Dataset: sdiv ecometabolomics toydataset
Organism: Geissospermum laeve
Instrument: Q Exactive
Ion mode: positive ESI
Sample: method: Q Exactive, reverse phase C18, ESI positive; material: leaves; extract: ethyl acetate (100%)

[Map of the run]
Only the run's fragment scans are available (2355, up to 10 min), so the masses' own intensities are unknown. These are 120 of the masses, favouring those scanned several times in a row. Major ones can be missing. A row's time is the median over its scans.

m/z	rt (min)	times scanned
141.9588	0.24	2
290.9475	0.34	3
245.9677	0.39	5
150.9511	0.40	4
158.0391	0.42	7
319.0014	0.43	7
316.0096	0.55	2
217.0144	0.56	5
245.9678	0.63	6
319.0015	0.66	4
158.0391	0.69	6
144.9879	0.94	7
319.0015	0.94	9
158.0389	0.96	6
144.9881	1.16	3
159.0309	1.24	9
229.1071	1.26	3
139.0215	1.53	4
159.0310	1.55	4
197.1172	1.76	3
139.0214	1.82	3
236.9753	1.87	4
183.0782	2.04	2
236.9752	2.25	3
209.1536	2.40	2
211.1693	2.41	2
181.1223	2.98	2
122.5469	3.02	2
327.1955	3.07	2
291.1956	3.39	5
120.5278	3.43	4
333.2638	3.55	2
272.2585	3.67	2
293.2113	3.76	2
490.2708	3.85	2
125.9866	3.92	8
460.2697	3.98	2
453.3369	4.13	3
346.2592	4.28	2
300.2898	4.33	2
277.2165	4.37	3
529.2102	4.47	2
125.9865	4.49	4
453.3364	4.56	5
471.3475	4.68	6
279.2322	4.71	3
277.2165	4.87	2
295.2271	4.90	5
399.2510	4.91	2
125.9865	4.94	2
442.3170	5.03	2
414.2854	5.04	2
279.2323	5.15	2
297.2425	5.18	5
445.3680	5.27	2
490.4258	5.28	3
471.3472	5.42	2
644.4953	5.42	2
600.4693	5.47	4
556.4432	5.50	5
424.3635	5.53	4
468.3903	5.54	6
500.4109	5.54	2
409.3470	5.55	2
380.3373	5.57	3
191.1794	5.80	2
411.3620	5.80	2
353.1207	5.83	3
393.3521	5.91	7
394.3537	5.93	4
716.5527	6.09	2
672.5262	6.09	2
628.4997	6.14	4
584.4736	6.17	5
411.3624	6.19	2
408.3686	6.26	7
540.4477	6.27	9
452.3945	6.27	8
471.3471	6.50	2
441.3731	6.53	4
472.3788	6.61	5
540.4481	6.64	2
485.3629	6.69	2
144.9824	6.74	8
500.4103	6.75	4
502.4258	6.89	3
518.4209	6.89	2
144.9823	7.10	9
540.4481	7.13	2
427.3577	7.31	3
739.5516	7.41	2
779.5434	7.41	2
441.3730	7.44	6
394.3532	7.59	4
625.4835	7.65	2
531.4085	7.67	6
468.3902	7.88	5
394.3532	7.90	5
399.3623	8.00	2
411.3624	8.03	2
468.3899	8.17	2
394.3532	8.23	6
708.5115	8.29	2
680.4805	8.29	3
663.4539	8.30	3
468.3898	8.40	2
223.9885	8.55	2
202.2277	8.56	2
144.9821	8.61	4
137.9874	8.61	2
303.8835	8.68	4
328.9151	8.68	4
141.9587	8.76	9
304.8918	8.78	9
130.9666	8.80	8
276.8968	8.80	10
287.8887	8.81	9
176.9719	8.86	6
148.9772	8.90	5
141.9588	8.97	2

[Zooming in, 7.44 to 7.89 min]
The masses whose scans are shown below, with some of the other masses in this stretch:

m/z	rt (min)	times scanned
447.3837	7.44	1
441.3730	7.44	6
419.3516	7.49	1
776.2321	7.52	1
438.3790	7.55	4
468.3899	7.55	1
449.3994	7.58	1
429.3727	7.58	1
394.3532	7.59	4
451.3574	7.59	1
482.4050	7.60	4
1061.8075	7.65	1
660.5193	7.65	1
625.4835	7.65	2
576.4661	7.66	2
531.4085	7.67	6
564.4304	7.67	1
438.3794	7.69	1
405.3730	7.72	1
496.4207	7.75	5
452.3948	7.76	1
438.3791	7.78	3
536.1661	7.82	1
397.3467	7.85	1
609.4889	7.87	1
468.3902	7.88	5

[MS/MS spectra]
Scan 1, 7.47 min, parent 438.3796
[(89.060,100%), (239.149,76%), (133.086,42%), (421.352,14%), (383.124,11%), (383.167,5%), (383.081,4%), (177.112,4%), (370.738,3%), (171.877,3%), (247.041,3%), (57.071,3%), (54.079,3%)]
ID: Ion C23H52NO6+, likely [M+NH4]+ of C23H48O6; structure open. Likely class: Organooxygen compounds.
Peaks: m/z 239.149 C10H23O6+ (loss of C13H29N); m/z 421.352 C23H49O6+ (loss of NH3)
Possible structures for C23H48O6 [M+NH4]+ (probability): 2-[2-[2-[2-(2-tridecoxyethoxy)ethoxy]ethoxy]ethoxy]ethanol, CCCCCCCCCCCCCOCCOCCOCCOCCOCCO 0.13; CCCCCCCCCCCC(C)OCCOCCOCCOCCOCCO (in silico) 0.08; CCCCCCCC(CCCCC)OCCOCCOCCOCCOCCO 0.03; other 0.76

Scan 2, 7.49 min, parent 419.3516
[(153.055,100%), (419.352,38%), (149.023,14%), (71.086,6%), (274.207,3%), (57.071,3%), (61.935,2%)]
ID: Ion C27H47O3+, likely [M+H]+ of C27H46O3; structure open.
Peaks: m/z 71.086 C5H11+; m/z 153.055 C8H9O3+; m/z 419.352 precursor
Possible structures for C27H46O3 [M+H]+ (probability): CCCCCCCCCCCCCCCCCCCCC1=CC(=O)C=C(OC)C1=O (in silico) 0.08; COc1c(O)cc(O)cc1CCC(C)CCCC(C)CCCC(C)CCC=C(C)C 0.04; other 0.88

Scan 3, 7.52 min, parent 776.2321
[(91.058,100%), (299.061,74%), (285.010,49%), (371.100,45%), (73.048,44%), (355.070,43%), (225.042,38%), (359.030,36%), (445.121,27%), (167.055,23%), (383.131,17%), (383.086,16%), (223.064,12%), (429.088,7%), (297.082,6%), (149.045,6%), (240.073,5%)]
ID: Likely siloxane background ion.

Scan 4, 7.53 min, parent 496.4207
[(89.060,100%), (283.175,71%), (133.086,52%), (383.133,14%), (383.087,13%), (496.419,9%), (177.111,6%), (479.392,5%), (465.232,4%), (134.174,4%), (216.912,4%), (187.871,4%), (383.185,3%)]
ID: Ion C26H58NO7+, likely [M+NH4]+ of C26H54O7; structure open.
Peaks: m/z 283.175 C12H27O7+; m/z 496.419 precursor

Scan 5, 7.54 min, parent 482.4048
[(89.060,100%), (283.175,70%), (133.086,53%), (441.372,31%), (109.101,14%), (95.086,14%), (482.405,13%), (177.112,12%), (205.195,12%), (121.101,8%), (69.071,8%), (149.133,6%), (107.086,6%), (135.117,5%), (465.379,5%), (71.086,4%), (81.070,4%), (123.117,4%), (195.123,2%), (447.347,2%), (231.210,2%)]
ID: Ion C25H56NO7+, likely [M+NH4]+ of C25H52O7; structure open.
Peaks: m/z 69.071 C5H9+; m/z 71.086 C5H11+; m/z 81.070 C6H9+; m/z 95.086 C7H11+; m/z 107.086 C8H11+; m/z 109.101 C8H13+; m/z 121.101 C9H13+; m/z 135.117 C10H15+; m/z 149.133 C11H17+; m/z 205.195 C15H25+; m/z 283.175 C12H27O7+ (loss of C13H29N); m/z 465.379 C25H53O7+ (loss of NH3); m/z 482.405 precursor
Possible structures for C25H52O7 [M+NH4]+ (probability): CCCCCCCCCCCCCOCCOCCOCCOCCOCCOCCO 0.13; CCCCCCCCCCCC(C)OCCOCCOCCOCCOCCOCCO (in silico) 0.07; other 0.80

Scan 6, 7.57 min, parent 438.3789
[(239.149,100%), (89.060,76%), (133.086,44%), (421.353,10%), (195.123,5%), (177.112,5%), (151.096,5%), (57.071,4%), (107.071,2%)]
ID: Ion C23H52NO6+, likely [M+NH4]+ of C23H48O6; structure open. Likely class: Organooxygen compounds.
Peaks: m/z 57.071 C4H9+; m/z 151.096 C6H15O4+; m/z 195.123 C8H19O5+; m/z 239.149 C10H23O6+ (loss of C13H29N); m/z 421.353 C23H49O6+ (loss of NH3)
Possible structures for C23H48O6 [M+NH4]+ (probability): 2-[2-[2-[2-(2-tridecoxyethoxy)ethoxy]ethoxy]ethoxy]ethanol, CCCCCCCCCCCCCOCCOCCOCCOCCOCCO 0.20; CCCCCCCCCCCC(C)OCCOCCOCCOCCOCCO (in silico) 0.11; other 0.69

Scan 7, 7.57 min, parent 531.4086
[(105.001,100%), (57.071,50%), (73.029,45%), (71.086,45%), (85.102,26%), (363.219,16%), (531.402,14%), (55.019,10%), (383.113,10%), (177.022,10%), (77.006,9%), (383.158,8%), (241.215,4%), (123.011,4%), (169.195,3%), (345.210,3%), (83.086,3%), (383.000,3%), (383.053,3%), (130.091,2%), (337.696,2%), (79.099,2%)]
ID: Likely CCCCCCCCCCCCOC(=O)CCSCCC(=O)OCCCCCCC(O)CCCCC or a close isomer (C30H58O5S, [M+H]+).
Peaks: m/z 55.019 C3H3O+; m/z 57.071 C4H9+; m/z 71.086 C5H11+; m/z 73.029 C3H5O2+; m/z 77.006 C2H5OS+; m/z 85.102 C6H13+; m/z 105.001 C3H5O2S+; m/z 177.022 C6H9O4S+; m/z 363.219 C18H35O5S+ (loss of C12H24)

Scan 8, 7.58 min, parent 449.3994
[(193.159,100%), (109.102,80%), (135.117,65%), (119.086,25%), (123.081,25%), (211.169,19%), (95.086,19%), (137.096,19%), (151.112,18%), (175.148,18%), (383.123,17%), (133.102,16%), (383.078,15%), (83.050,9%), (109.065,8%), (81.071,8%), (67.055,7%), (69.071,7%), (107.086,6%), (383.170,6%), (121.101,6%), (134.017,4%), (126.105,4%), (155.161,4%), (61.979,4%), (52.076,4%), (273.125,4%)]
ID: Ion formula C29H53O3+; adduct and structure open.
Peaks: m/z 67.055 C5H7+; m/z 69.071 C5H9+; m/z 81.071 C6H9+; m/z 83.050 C5H7O+; m/z 95.086 C7H11+; m/z 107.086 C8H11+; m/z 109.065 C7H9O+; m/z 109.102 C8H13+; m/z 119.086 C9H11+; m/z 121.101 C9H13+; m/z 123.081 C8H11O+; m/z 133.102 C10H13+; m/z 135.117 C10H15+; m/z 137.096 C9H13O+; m/z 151.112 C10H15O+; m/z 175.148 C13H19+; m/z 193.159 C13H21O+; m/z 211.169 C13H23O2+
Possible structures for C29H52O3 [M+H]+ (probability): CCCCCCCCCCCCCCCC(=O)OC(C)CCC1C(C)=CC(=O)CC1(C)C (in silico) 0.09; C=C1CCC(OC(=O)CCCCCCCCCCCCCCC)C(C)(C)C1CCC(C)=O 0.08; other 0.83

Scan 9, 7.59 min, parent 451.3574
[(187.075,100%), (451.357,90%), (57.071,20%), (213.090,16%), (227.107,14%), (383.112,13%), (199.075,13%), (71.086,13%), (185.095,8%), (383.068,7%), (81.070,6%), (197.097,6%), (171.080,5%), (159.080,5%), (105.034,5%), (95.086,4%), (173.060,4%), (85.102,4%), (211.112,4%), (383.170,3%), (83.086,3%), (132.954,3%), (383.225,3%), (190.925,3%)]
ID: Tentatively Phylloquinone, CC(=CCC1=C(C)C(=O)c2ccccc2C1=O)CCCC(C)CCCC(C)CCCC(C)C or a related isomer (C31H46O2, [M+H]+). Likely class: Prenol lipids.
Peaks: m/z 57.071 C4H9+; m/z 71.086 C5H11+; m/z 81.070 C6H9+; m/z 85.102 C6H13+; m/z 95.086 C7H11+; m/z 105.034 C7H5O+; m/z 159.080 C11H11O+; m/z 171.080 C12H11O+; m/z 173.060 C11H9O2+; m/z 185.095 C13H13O+; m/z 187.075 C12H11O2+; m/z 197.097 C14H13O+; m/z 199.075 C13H11O2+; m/z 213.090 C14H13O2+; m/z 227.107 C15H15O2+; m/z 451.357 precursor

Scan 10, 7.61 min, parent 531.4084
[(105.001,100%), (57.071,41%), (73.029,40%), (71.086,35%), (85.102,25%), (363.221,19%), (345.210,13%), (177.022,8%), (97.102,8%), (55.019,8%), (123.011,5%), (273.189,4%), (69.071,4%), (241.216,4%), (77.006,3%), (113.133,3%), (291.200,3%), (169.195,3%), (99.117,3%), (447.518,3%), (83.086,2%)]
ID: Likely CCCCCCCCCCCCOC(=O)CCSCCC(=O)OCCCCCCC(O)CCCCC or a close isomer (C30H58O5S, [M+H]+).
Peaks: m/z 55.019 C3H3O+; m/z 57.071 C4H9+; m/z 71.086 C5H11+; m/z 73.029 C3H5O2+; m/z 85.102 C6H13+; m/z 97.102 C7H13+; m/z 105.001 C3H5O2S+; m/z 123.011 C3H7O3S+; m/z 177.022 C6H9O4S+; m/z 345.210 C18H33O4S+ (loss of C12H26O); m/z 363.221 C18H35O5S+ (loss of C12H24)

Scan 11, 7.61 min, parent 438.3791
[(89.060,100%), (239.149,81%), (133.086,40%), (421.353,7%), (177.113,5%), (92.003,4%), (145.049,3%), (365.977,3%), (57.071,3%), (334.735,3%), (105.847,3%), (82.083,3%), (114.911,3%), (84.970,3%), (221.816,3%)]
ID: Ion C23H52NO6+, likely [M+NH4]+ of C23H48O6; structure open. Likely class: Organooxygen compounds.
Peaks: m/z 239.149 C10H23O6+ (loss of C13H29N); m/z 421.353 C23H49O6+ (loss of NH3)
Possible structures for C23H48O6 [M+NH4]+ (probability): 2-[2-[2-[2-(2-tridecoxyethoxy)ethoxy]ethoxy]ethoxy]ethanol, CCCCCCCCCCCCCOCCOCCOCCOCCOCCO 0.13; CCCCCCCCCCCC(C)OCCOCCOCCOCCOCCO (in silico) 0.08; CCCCCCCC(CCCCC)OCCOCCOCCOCCOCCO 0.03; other 0.76

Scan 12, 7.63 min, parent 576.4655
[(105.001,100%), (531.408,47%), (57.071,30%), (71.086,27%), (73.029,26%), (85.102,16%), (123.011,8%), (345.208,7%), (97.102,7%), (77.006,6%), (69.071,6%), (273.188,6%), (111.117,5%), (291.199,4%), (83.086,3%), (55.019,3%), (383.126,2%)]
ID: Ion C32H66NO5S+, likely [M+NH4]+ of C32H62O5S; structure open. Likely class: Carboxylic acids and derivatives.
Peaks: m/z 57.071 C4H9+; m/z 69.071 C5H9+; m/z 71.086 C5H11+; m/z 73.029 C3H5O2+; m/z 77.006 C2H5OS+; m/z 85.102 C6H13+; m/z 97.102 C7H13+; m/z 105.001 C3H5O2S+; m/z 111.117 C8H15+; m/z 123.011 C3H7O3S+; m/z 273.188 C15H29O2S+; m/z 531.408 C30H59O5S+ (loss of C2H7N)
Possible structures for C32H62O5S [M+NH4]+ (probability): CCCCCCCCCCCCCCOC(=O)CCS(=O)CCC(=O)OCCCCCCCCCCCC (in silico) 0.20; other 0.80

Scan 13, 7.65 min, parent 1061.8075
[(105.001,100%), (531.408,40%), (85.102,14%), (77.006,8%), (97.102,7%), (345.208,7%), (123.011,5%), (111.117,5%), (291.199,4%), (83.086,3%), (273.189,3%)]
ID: Elutes with scan 7, and the two masses fit one molecule, C30H58O5S, as [M+H]+ there and [2M+H]+ here. So this ion is probably C60H117O10S2+.
Peaks: m/z 77.006 C2H5OS+; m/z 85.102 C6H13+; m/z 97.102 C7H13+; m/z 105.001 C3H5O2S+; m/z 111.117 C8H15+; m/z 123.011 C3H7O3S+

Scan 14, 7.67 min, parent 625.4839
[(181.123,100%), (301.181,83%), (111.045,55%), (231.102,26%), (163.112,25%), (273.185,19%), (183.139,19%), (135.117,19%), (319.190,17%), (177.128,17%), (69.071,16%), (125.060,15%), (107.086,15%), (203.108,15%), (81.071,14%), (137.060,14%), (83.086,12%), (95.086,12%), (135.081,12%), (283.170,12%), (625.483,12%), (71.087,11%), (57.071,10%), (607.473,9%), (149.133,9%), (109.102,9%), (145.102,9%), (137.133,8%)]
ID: Tentative composition C40H65O5+. This scan alone may not settle the call.
Peaks: m/z 57.071 C4H9+; m/z 69.071 C5H9+; m/z 71.087 C5H11+; m/z 81.071 C6H9+; m/z 83.086 C6H11+; m/z 95.086 C7H11+; m/z 107.086 C8H11+; m/z 109.102 C8H13+; m/z 111.045 C6H7O2+; m/z 125.060 C7H9O2+; m/z 135.081 C9H11O+; m/z 135.117 C10H15+; m/z 137.060 C8H9O2+; m/z 137.133 C10H17+; m/z 145.102 C11H13+; m/z 149.133 C11H17+; m/z 163.112 C11H15O+; m/z 177.128 C12H17O+; m/z 181.123 C11H17O2+; m/z 183.139 C11H19O2+; m/z 203.108 C13H15O2+; m/z 231.102 C14H15O3+; m/z 273.185 C18H25O2+; m/z 283.170 C19H23O2+; m/z 301.181 C19H25O3+; m/z 319.190 C19H27O4+; m/z 607.473 C40H63O4+ (loss of H2O); m/z 625.483 precursor

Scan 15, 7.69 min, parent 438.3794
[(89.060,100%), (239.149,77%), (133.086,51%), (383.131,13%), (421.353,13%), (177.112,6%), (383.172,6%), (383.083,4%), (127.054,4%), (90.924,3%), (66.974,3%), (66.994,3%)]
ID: Ion C23H52NO6+, likely [M+NH4]+ of C23H48O6; structure open.
Peaks: m/z 239.149 C10H23O6+ (loss of C13H29N); m/z 421.353 C23H49O6+ (loss of NH3)
Possible structures for C23H48O6 [M+NH4]+ (probability): 2-[2-[2-[2-(2-tridecoxyethoxy)ethoxy]ethoxy]ethoxy]ethanol, CCCCCCCCCCCCCOCCOCCOCCOCCOCCO 0.13; CCCCCCCCCCCC(C)OCCOCCOCCOCCOCCO (in silico) 0.08; CCCCCCCC(CCCCC)OCCOCCOCCOCCOCCO 0.03; other 0.76

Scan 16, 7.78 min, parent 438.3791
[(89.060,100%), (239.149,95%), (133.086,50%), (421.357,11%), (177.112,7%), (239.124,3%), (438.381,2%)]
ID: Ion C23H52NO6+, likely [M+NH4]+ of C23H48O6; structure open. Likely class: Organooxygen compounds.
Peaks: m/z 239.149 C10H23O6+ (loss of C13H29N); m/z 438.381 precursor
Possible structures for C23H48O6 [M+NH4]+ (probability): 2-[2-[2-[2-(2-tridecoxyethoxy)ethoxy]ethoxy]ethoxy]ethanol, CCCCCCCCCCCCCOCCOCCOCCOCCOCCO 0.13; CCCCCCCCCCCC(C)OCCOCCOCCOCCOCCO (in silico) 0.08; CCCCCCCC(CCCCC)OCCOCCOCCOCCOCCO 0.03; other 0.76

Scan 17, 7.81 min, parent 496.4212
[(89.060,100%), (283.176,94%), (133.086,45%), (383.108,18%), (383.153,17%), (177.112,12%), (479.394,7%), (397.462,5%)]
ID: Ion C26H58NO7+, likely [M+NH4]+ of C26H54O7; structure open.
Peaks: m/z 283.176 C12H27O7+; m/z 479.394 C26H55O7+ (loss of NH3)

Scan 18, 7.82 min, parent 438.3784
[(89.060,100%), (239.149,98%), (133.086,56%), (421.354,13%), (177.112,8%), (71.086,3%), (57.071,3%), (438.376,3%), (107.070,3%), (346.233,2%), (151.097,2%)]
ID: Ion C23H52NO6+, likely [M+NH4]+ of C23H48O6; structure open.
Peaks: m/z 239.149 C10H23O6+ (loss of C13H29N); m/z 421.354 C23H49O6+ (loss of NH3); m/z 438.376 precursor
Possible structures for C23H48O6 [M+NH4]+ (probability): 2-[2-[2-[2-(2-tridecoxyethoxy)ethoxy]ethoxy]ethoxy]ethanol, CCCCCCCCCCCCCOCCOCCOCCOCCOCCO 0.20; CCCCCCCCCCCC(C)OCCOCCOCCOCCOCCO (in silico) 0.11; other 0.69

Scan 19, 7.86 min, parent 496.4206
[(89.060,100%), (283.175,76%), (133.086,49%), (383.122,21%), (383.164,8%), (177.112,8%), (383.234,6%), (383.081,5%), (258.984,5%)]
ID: Ion C26H58NO7+, likely [M+NH4]+ of C26H54O7; structure open. Likely class: Organooxygen compounds.
Peaks: m/z 283.175 C12H27O7+

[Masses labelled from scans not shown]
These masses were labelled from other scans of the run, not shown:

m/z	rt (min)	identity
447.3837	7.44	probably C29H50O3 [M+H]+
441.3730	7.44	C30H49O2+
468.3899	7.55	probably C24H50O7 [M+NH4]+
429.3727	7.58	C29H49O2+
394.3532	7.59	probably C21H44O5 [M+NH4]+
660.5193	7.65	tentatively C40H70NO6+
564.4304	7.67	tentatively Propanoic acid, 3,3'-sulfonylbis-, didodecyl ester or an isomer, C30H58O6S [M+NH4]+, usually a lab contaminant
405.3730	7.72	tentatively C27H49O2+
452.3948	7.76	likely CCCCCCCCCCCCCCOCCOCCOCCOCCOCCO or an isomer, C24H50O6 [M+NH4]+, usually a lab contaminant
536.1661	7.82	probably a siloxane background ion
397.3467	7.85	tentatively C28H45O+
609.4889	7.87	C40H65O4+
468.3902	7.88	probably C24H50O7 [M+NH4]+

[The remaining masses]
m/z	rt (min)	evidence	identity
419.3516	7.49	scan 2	probably C27H46O3 [M+H]+
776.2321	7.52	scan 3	probably a siloxane background ion
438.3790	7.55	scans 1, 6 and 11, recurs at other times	probably C23H48O6 [M+NH4]+ (perhaps background, or a peak's tail)
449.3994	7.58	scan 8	C29H53O3+
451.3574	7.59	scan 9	tentatively Phylloquinone or an isomer, C31H46O2 [M+H]+
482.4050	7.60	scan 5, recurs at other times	probably C25H52O7 [M+NH4]+ (perhaps background, or a peak's tail)
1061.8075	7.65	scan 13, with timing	probably [2M+H]+ of the molecule that gives 531.4085 (likely CCCCCCCCCCCCOC(=O)CCSCCC(=O)OCCCCCCC(O)CCCCC or an isomer), usually a lab contaminant
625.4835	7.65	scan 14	tentatively C40H65O5+
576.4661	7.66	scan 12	probably C32H62O5S [M+NH4]+
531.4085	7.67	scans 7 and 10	likely CCCCCCCCCCCCOC(=O)CCSCCC(=O)OCCCCCCC(O)CCCCC or an isomer, C30H58O5S [M+H]+, usually a lab contaminant
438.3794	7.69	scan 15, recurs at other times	probably C23H48O6 [M+NH4]+ (perhaps background, or a peak's tail)
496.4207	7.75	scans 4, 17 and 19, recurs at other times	probably C26H54O7 [M+NH4]+ (perhaps background, or a peak's tail)
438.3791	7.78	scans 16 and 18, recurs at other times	probably C23H48O6 [M+NH4]+ (perhaps background, or a peak's tail)

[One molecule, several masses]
- At 7.67 min, 2 masses probably come from one molecule, likely CCCCCCCCCCCCOC(=O)CCSCCC(=O)OCCCCCCC(O)CCCCC or an isomer (C30H58O5S), usually a lab contaminant: 531.4085 [M+H]+ and 1061.8075 [2M+H]+.